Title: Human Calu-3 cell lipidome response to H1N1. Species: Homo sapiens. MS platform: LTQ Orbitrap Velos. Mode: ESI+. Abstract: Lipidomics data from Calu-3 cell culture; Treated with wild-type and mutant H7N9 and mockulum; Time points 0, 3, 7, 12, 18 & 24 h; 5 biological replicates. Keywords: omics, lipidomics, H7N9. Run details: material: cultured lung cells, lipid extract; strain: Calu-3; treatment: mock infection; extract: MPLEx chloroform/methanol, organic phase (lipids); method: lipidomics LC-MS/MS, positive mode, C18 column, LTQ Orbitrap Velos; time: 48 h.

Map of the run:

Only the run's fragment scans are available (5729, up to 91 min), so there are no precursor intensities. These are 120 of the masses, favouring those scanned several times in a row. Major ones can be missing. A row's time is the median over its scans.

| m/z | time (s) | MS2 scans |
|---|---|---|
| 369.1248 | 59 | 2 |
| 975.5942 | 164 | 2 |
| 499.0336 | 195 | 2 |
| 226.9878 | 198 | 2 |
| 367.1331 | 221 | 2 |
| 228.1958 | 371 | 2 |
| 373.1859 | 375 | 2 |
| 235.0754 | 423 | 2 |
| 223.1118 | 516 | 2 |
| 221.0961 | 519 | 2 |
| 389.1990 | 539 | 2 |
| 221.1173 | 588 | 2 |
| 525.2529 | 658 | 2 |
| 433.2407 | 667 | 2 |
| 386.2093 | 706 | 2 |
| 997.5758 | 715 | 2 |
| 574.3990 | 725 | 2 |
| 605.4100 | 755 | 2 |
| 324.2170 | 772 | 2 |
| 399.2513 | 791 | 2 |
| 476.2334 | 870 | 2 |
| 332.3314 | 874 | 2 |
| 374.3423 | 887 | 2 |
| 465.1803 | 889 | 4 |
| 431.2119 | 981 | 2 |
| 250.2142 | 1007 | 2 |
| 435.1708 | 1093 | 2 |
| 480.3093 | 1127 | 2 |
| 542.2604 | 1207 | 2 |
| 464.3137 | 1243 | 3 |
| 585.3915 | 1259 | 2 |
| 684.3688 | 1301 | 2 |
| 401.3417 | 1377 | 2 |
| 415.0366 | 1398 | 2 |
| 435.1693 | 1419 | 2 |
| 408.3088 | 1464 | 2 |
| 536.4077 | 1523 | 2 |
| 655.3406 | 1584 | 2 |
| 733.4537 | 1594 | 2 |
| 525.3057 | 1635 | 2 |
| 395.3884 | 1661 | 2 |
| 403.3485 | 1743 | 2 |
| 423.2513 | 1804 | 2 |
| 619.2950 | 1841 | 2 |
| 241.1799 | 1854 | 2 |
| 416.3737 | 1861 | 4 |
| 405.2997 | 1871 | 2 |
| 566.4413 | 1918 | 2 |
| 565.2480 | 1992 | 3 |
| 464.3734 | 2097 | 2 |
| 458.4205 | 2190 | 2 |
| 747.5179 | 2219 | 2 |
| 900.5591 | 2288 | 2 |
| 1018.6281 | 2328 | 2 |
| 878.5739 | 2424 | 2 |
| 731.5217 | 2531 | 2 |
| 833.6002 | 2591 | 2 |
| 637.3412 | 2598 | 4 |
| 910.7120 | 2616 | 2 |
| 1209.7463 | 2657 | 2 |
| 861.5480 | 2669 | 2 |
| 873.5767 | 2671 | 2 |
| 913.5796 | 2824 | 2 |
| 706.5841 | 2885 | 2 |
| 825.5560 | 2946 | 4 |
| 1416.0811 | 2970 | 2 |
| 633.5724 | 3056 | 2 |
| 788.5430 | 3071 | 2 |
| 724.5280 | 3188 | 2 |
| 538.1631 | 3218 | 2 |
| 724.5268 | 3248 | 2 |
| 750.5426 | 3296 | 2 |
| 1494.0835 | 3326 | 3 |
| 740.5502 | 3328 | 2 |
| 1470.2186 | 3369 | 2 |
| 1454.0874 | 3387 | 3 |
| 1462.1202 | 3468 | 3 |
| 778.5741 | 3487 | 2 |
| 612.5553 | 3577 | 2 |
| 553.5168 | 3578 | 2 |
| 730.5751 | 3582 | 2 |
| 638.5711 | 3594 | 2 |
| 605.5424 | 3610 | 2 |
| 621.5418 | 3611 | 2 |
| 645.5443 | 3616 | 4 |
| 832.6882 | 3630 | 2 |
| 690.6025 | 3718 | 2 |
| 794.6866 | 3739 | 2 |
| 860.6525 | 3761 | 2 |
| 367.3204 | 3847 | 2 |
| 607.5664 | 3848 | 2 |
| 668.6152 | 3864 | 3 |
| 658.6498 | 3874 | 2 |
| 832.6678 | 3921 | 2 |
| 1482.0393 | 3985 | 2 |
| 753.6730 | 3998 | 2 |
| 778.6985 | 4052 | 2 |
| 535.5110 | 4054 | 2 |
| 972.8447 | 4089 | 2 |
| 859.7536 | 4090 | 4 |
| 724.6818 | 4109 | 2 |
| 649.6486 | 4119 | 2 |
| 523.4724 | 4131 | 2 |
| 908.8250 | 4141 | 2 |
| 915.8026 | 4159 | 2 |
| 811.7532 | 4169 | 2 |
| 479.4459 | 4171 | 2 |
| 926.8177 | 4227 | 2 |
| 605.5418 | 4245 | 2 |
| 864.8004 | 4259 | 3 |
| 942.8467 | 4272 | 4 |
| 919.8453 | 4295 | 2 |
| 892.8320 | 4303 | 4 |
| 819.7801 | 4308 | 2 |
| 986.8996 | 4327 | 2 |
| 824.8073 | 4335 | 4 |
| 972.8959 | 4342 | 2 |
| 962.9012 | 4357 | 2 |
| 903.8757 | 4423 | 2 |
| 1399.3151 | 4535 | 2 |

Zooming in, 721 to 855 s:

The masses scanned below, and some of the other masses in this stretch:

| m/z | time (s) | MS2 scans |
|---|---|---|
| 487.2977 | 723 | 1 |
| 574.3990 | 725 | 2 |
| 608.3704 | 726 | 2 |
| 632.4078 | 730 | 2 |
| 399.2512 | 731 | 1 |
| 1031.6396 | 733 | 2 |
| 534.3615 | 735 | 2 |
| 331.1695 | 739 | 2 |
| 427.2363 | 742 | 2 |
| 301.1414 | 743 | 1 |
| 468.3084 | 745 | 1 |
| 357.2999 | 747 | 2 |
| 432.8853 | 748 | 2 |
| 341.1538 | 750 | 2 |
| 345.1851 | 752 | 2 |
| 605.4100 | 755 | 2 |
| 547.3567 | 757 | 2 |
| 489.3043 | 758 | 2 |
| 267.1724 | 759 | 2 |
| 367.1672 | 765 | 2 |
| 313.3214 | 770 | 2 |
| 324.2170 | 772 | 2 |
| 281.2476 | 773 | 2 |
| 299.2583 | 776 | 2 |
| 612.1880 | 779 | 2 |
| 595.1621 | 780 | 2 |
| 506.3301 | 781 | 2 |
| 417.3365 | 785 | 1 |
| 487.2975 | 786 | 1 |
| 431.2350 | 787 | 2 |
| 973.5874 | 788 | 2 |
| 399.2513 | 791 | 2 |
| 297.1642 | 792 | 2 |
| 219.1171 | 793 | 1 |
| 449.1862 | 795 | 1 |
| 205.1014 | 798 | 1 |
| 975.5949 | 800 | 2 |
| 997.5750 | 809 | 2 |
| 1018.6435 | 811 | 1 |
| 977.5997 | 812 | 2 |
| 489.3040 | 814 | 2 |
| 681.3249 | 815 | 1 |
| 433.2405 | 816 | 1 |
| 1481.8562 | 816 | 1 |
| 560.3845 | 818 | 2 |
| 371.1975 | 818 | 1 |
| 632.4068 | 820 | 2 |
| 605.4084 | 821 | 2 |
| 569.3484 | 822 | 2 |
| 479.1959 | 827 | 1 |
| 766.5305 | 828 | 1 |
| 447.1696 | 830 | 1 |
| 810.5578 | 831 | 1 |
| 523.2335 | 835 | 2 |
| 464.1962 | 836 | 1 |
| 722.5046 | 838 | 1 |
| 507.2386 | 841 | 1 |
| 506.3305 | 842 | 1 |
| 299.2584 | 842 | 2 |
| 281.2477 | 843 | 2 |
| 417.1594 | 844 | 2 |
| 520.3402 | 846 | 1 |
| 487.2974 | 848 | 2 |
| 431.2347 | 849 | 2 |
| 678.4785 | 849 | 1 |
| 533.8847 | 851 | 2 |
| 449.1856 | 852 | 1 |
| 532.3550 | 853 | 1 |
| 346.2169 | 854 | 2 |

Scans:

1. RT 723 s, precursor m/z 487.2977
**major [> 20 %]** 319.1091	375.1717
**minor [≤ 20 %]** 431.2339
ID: Likely formula C29H43O4P ([M+H]+, ion C29H44O4P+).
Possible structures for C29H43O4P [M+H]+ (probability):
- CC(C)(C)c1cc2c(c(C(C)(C)C)c1)OP(=O)(O)Oc1c(cc(C(C)(C)C)cc1C(C)(C)C)C2, p=48%
- CC(C)(C)c1ccc2c(C(C)(C)C)c1Cc1c(C(C)(C)C)ccc(c1C(C)(C)C)OP(=O)(O)O2, p=4%
- COP1(=O)Oc2c(cc(C(C)(C)C)cc2C(C)(C)C)-c2cc(C(C)(C)C)cc(C(C)(C)C)c2O1, p=4%
- CC(C)(C)c1cc2c(c(C(C)(C)C)c1)Cc1c(cc(C(C)(C)C)cc1C(C)(C)C)OP(=O)(O)O2, p=4%
- other, p=40%

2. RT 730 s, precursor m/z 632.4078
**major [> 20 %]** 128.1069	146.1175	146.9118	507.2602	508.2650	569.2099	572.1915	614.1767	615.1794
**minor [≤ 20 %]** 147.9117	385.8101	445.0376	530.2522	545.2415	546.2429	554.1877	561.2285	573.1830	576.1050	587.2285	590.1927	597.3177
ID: Fragments with one fitting formula: 146.1175 C7H16NO2+, 128.1069 C7H14NO+.

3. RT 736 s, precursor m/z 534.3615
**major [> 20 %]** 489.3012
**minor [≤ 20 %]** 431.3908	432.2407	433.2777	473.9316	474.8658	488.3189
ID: Precursor loses C2H6O to 488.3189. Ranked ion formulas (unconfirmed): C31H52NO4S+ 0.25.

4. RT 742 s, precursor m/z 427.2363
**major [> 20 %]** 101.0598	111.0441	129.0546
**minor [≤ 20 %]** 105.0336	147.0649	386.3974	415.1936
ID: Fragments with one fitting formula: 129.0546 C6H9O3+, 111.0441 C6H7O2+, 101.0598 C5H9O2+. Ranked ion formulas (unconfirmed): C19H41O6P2+ 0.23.

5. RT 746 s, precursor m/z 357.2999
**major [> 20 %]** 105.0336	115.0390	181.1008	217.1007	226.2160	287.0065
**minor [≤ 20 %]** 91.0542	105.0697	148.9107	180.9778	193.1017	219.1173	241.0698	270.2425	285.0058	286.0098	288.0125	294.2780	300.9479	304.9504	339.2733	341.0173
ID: Tentative composition C21H41O4+.

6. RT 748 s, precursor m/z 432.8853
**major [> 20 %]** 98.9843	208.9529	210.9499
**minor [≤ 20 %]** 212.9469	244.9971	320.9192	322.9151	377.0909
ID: Likely inorganic or metal-containing ion.

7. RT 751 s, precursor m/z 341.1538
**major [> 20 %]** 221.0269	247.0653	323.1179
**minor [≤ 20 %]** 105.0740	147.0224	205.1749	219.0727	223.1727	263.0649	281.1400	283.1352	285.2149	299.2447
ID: Tentative composition C24H21O2+. A better scan would help confirm this. Much of the strong signal is not assigned to this ion.

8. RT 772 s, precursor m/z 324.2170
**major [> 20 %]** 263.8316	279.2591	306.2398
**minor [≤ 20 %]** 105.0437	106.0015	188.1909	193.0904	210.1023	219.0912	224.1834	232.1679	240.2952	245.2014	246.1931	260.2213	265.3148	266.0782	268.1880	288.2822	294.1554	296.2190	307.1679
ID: Tentative composition C18H30NO4+. A better scan would help confirm this. Much of the strong signal is not assigned to this ion.

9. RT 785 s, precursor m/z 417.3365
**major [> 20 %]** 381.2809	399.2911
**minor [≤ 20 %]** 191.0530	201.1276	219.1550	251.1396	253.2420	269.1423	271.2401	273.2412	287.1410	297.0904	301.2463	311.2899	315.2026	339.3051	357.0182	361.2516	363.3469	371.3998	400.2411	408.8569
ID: Tentative composition C27H45O3+. Much of the strong signal is not assigned to this ion.

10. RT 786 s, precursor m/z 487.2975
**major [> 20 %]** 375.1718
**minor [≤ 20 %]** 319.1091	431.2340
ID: Likely formula C29H43O4P ([M+H]+, ion C29H44O4P+). Likely class: Organic phosphoric acids and derivatives.
Possible structures for C29H43O4P [M+H]+ (probability):
- CC(C)(C)c1cc2c(c(C(C)(C)C)c1)OP(=O)(O)Oc1c(cc(C(C)(C)C)cc1C(C)(C)C)C2, p=48%
- CC(C)(C)c1ccc2c(C(C)(C)C)c1Cc1c(C(C)(C)C)ccc(c1C(C)(C)C)OP(=O)(O)O2, p=4%
- COP1(=O)Oc2c(cc(C(C)(C)C)cc2C(C)(C)C)-c2cc(C(C)(C)C)cc(C(C)(C)C)c2O1, p=4%
- CC(C)(C)c1cc2c(c(C(C)(C)C)c1)Cc1c(cc(C(C)(C)C)cc1C(C)(C)C)OP(=O)(O)O2, p=4%
- other, p=40%

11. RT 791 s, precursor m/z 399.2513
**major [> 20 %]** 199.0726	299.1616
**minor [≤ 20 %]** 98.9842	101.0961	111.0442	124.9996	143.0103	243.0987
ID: Formula C18H39O7P, ion [M+H]+. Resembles Tri(butoxyethyl)phosphate (CCCCOCCOP(=O)(OCCOCCCC)OCCOCCCC) but not peak for peak; possibly an isomer.

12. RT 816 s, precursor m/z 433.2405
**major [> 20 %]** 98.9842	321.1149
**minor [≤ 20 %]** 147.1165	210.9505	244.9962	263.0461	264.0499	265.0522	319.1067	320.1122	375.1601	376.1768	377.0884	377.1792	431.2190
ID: Precursor loses C4H8 to 377.1792. Fragments with one fitting formula: 147.1165 C11H15+.

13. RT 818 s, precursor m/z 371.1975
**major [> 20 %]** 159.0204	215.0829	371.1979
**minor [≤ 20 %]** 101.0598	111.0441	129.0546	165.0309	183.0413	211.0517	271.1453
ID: Likely metal adduct ion.

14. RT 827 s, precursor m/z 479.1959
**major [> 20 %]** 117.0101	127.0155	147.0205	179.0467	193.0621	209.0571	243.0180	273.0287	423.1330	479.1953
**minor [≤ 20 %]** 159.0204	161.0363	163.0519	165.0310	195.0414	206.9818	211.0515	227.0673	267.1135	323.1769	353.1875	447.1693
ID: Precursor loses C4H8 to 423.1330. Likely formula C21H36O8P2 ([M+H]+, ion C21H37O8P2+).
Possible structures for C21H36O8P2 [M+H]+ (probability):
- COP(=O)(OC)OCC1(CO)COP(Oc2ccc(C(C)(C)C)cc2C(C)(C)C)OC1 (in silico), p=13%
- other, p=87%

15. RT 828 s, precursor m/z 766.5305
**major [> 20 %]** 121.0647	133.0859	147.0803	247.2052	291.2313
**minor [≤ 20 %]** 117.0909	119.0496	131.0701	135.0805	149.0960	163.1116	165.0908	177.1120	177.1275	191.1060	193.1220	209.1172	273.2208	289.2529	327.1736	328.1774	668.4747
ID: [M+NH4]+ of C39H72O13; a weak lead is CCCCCCCCCc1ccc(OCCOCCOCCOCCOCCOCCOCCOCCOCCOCCOCCOCCO)cc1 or something close to it. Likely class: Phenol ethers.
Possible structures for C39H72O13 [M+NH4]+ (probability):
- CCCCCCCCCc1ccc(OCCOCCOCCOCCOCCOCCOCCOCCOCCOCCOCCOCCO)cc1, p=36%
- CCC(C)CCC(CC)c1ccc(OCCOCCOCCOCCOCCOCCOCCOCCOCCOCCOCCOCCO)cc1, p=4%
- CCCCCCC(C)(C)c1ccc(OCCOCCOCCOCCOCCOCCOCCOCCOCCOCCOCCOCCO)cc1, p=3%
- other, p=57%

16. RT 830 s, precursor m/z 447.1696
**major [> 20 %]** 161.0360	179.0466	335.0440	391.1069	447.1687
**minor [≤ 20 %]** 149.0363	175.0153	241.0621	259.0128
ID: Precursor loses C4H8 to 391.1069. Ranked ion formulas (unconfirmed): C20H33O7P2+ 0.40; C25H29NaO4P+ 0.09.

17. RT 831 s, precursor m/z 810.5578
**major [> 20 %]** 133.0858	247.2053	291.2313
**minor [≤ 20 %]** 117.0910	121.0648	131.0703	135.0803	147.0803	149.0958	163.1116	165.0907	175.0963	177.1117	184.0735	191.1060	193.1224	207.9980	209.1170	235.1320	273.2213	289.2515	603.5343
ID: [M+NH4]+ of C41H76O14; a weak lead is CCCCCCCCCc1ccc(OCCOCCOCCOCCOCCOCCOCCOCCOCCOCCOCCOCCOCCO)cc1 or something close to it. Likely class: Phenol ethers.
Possible structures for C41H76O14 [M+NH4]+ (probability):
- CCCCCCCCCc1ccc(OCCOCCOCCOCCOCCOCCOCCOCCOCCOCCOCCOCCOCCO)cc1, p=38%
- CCC(C)CCC(CC)c1ccc(OCCOCCOCCOCCOCCOCCOCCOCCOCCOCCOCCOCCOCCO)cc1, p=6%
- CCCCCCC(C)(C)c1ccc(OCCOCCOCCOCCOCCOCCOCCOCCOCCOCCOCCOCCOCCO)cc1, p=5%
- CCCCCC(C)(CC)c1ccc(OCCOCCOCCOCCOCCOCCOCCOCCOCCOCCOCCOCCOCCO)cc1, p=4%
- other, p=47%

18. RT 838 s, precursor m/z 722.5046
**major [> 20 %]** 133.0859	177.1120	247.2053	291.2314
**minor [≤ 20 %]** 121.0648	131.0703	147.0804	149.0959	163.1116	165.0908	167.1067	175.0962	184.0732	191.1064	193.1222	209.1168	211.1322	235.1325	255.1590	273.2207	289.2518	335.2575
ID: [M+NH4]+ of C37H68O12; a weak lead is CCCCCCCCCc1ccc(OCCOCCOCCOCCOCCOCCOCCOCCOCCOCCOCCO)cc1 or something close to it. Likely class: Phenol ethers.
Possible structures for C37H68O12 [M+NH4]+ (probability):
- CCCCCCCCCc1ccc(OCCOCCOCCOCCOCCOCCOCCOCCOCCOCCOCCO)cc1, p=34%
- CCCCCCC(C)(C)c1ccc(OCCOCCOCCOCCOCCOCCOCCOCCOCCOCCOCCO)cc1, p=5%
- CCC(C)CCC(CC)c1ccc(OCCOCCOCCOCCOCCOCCOCCOCCOCCOCCOCCO)cc1, p=5%
- CCCCCC(C)(CC)c1ccc(OCCOCCOCCOCCOCCOCCOCCOCCOCCOCCOCCO)cc1, p=4%
- other, p=52%

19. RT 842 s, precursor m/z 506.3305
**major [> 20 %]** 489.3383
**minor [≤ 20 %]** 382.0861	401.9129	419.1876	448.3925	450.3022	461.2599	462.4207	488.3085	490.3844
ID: Tentative composition C29H47NO4P+. What was isolated is the M+2 isotope of that ion.

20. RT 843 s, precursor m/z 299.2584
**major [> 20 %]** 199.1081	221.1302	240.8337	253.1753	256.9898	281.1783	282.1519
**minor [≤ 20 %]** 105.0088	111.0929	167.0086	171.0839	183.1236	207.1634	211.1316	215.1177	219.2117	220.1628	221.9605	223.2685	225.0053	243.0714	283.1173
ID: Tentative composition C18H35O3+. A better scan would help confirm this. Much of the strong signal is not assigned to this ion.

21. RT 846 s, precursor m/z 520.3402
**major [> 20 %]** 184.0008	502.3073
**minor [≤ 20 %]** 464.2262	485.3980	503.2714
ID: A weak lead: LPC 18:2, C26H50NO7P, [M+H]+.

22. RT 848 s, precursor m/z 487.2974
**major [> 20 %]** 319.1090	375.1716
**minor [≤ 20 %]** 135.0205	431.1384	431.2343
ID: Likely formula C29H43O4P ([M+H]+, ion C29H44O4P+).
Possible structures for C29H43O4P [M+H]+ (probability):
- CC(C)(C)c1cc2c(c(C(C)(C)C)c1)OP(=O)(O)Oc1c(cc(C(C)(C)C)cc1C(C)(C)C)C2, p=48%
- CC(C)(C)c1ccc2c(C(C)(C)C)c1Cc1c(C(C)(C)C)ccc(c1C(C)(C)C)OP(=O)(O)O2, p=4%
- COP1(=O)Oc2c(cc(C(C)(C)C)cc2C(C)(C)C)-c2cc(C(C)(C)C)cc(C(C)(C)C)c2O1, p=4%
- CC(C)(C)c1cc2c(c(C(C)(C)C)c1)Cc1c(cc(C(C)(C)C)cc1C(C)(C)C)OP(=O)(O)O2, p=4%
- other, p=40%

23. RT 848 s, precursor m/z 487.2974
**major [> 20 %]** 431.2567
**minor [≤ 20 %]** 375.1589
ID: Composition C29H44O4P+; not identified further. A better scan would help confirm this. Much of the strong signal is not assigned to this ion.

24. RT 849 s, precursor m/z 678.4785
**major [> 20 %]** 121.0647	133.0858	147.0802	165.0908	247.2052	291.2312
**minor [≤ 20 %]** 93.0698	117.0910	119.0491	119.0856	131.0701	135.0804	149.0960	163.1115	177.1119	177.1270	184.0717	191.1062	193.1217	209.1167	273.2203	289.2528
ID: [M+NH4]+ of C35H64O11; a weak lead is CCCCCCCCCc1ccc(OCCOCCOCCOCCOCCOCCOCCOCCOCCOCCO)cc1 or something close to it. Likely class: Phenol ethers.
Possible structures for C35H64O11 [M+NH4]+ (probability):
- CCCCCCCCCc1ccc(OCCOCCOCCOCCOCCOCCOCCOCCOCCOCCO)cc1, p=27%
- CC(C)CC(C)CC(C)c1ccc(OCCOCCOCCOCCOCCOCCOCCOCCOCCOCCO)cc1, p=6%
- CCC(C)CCC(CC)c1ccc(OCCOCCOCCOCCOCCOCCOCCOCCOCCOCCO)cc1, p=6%
- CCCCCCC(C)(C)c1ccc(OCCOCCOCCOCCOCCOCCOCCOCCOCCOCCO)cc1, p=4%
- CC(C)CCCCCCc1ccc(OCCOCCOCCOCCOCCOCCOCCOCCOCCOCCO)cc1, p=3%
- other, p=54%

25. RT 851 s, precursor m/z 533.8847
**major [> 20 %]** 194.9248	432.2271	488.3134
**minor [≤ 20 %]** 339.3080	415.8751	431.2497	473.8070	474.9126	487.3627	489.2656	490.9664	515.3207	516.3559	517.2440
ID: Likely inorganic or metal-containing ion. A better scan would help confirm this.

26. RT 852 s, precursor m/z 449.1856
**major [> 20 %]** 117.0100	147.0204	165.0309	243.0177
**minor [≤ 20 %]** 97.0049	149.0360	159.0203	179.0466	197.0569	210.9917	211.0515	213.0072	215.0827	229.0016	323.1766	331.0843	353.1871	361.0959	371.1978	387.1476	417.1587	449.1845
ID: Precursor loses CH4O to 417.1587. Tentative composition C20H35O7P2+.

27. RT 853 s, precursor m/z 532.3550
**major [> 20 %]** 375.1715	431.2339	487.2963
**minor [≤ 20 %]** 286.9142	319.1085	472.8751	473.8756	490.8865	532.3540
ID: Precursor loses C2H7N to 487.2963. Ranked ion formulas (unconfirmed): C31H51NO4P+ 0.77. Top candidate: [M+H]+ of C31H50NO4P.

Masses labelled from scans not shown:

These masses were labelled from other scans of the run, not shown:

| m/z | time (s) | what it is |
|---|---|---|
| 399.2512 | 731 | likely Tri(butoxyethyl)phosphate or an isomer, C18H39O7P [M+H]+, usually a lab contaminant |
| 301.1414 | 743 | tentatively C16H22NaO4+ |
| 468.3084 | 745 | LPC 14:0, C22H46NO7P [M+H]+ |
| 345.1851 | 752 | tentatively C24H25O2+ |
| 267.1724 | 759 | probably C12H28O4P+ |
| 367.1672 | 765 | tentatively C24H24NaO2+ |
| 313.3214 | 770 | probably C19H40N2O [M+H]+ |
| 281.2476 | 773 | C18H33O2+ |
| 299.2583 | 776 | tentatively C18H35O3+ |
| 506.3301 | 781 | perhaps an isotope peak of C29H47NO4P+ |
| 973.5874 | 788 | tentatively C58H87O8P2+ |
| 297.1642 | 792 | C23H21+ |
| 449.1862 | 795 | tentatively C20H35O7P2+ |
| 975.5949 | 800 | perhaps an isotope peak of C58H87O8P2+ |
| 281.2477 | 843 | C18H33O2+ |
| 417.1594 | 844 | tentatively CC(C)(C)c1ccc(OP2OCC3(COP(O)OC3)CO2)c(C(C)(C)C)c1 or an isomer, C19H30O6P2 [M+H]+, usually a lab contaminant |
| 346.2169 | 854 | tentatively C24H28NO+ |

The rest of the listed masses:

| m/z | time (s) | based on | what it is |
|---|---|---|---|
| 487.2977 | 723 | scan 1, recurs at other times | probably C29H43O4P [M+H]+ (perhaps background, or a peak's tail) |
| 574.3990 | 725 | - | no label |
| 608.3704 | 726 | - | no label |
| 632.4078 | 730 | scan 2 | no label |
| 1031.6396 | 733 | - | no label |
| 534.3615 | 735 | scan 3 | no label |
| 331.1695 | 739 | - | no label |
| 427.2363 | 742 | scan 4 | no label |
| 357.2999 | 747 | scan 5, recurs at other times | tentatively C21H41O4+ (perhaps background, or a peak's tail) |
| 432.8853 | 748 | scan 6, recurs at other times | probably an inorganic or metal-containing ion (perhaps background, or a peak's tail) |
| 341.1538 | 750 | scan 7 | tentatively C24H21O2+ (the spectrum may be mixed) |
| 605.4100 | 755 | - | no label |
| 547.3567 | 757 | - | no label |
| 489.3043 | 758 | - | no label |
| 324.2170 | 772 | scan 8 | tentatively C18H30NO4+ (the spectrum may be mixed) |
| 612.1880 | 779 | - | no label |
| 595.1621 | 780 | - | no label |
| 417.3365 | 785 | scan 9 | tentatively C27H45O3+ (the spectrum may be mixed) |
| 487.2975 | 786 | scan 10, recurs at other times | probably C29H43O4P [M+H]+ (perhaps background, or a peak's tail) |
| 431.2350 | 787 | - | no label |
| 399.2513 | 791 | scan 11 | tentatively Tri(butoxyethyl)phosphate or an isomer, C18H39O7P [M+H]+, usually a lab contaminant |
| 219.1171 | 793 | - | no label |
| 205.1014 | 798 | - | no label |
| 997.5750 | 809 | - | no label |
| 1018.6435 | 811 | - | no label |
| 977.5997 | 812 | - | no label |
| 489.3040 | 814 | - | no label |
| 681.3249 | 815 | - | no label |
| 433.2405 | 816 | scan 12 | no label |
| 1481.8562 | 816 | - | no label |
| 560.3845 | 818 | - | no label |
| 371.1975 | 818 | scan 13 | probably a metal adduct ion |
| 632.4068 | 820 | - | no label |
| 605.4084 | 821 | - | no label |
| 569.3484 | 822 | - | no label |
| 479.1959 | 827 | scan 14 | probably C21H36O8P2 [M+H]+ |
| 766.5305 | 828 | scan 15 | tentatively CCCCCCCCCc1ccc(OCCOCCOCCOCCOCCOCCOCCOCCOCCOCCOCCOCCO)cc1 or an isomer, C39H72O13 [M+NH4]+, usually a lab contaminant |
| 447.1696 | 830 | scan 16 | no label |
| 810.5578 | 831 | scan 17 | tentatively CCCCCCCCCc1ccc(OCCOCCOCCOCCOCCOCCOCCOCCOCCOCCOCCOCCOCCO)cc1 or an isomer, C41H76O14 [M+NH4]+, usually a lab contaminant |
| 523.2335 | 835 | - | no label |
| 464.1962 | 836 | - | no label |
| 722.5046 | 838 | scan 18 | tentatively CCCCCCCCCc1ccc(OCCOCCOCCOCCOCCOCCOCCOCCOCCOCCOCCO)cc1 or an isomer, C37H68O12 [M+NH4]+, usually a lab contaminant |
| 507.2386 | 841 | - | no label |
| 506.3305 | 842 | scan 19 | perhaps an isotope peak of C29H47NO4P+ |
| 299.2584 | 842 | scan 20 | tentatively C18H35O3+ (the spectrum may be mixed) |
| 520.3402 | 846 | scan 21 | tentatively LPC 18:2, C26H50NO7P [M+H]+ |
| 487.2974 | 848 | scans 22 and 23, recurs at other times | probably C29H43O4P [M+H]+ (perhaps background, or a peak's tail) |
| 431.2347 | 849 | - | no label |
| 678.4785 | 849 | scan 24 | tentatively CCCCCCCCCc1ccc(OCCOCCOCCOCCOCCOCCOCCOCCOCCOCCO)cc1 or an isomer, C35H64O11 [M+NH4]+, usually a lab contaminant |
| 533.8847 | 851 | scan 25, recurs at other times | probably an inorganic or metal-containing ion (perhaps background, or a peak's tail) |
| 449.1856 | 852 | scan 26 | tentatively C20H35O7P2+ |
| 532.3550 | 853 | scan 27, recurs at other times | no label (perhaps background, or a peak's tail) |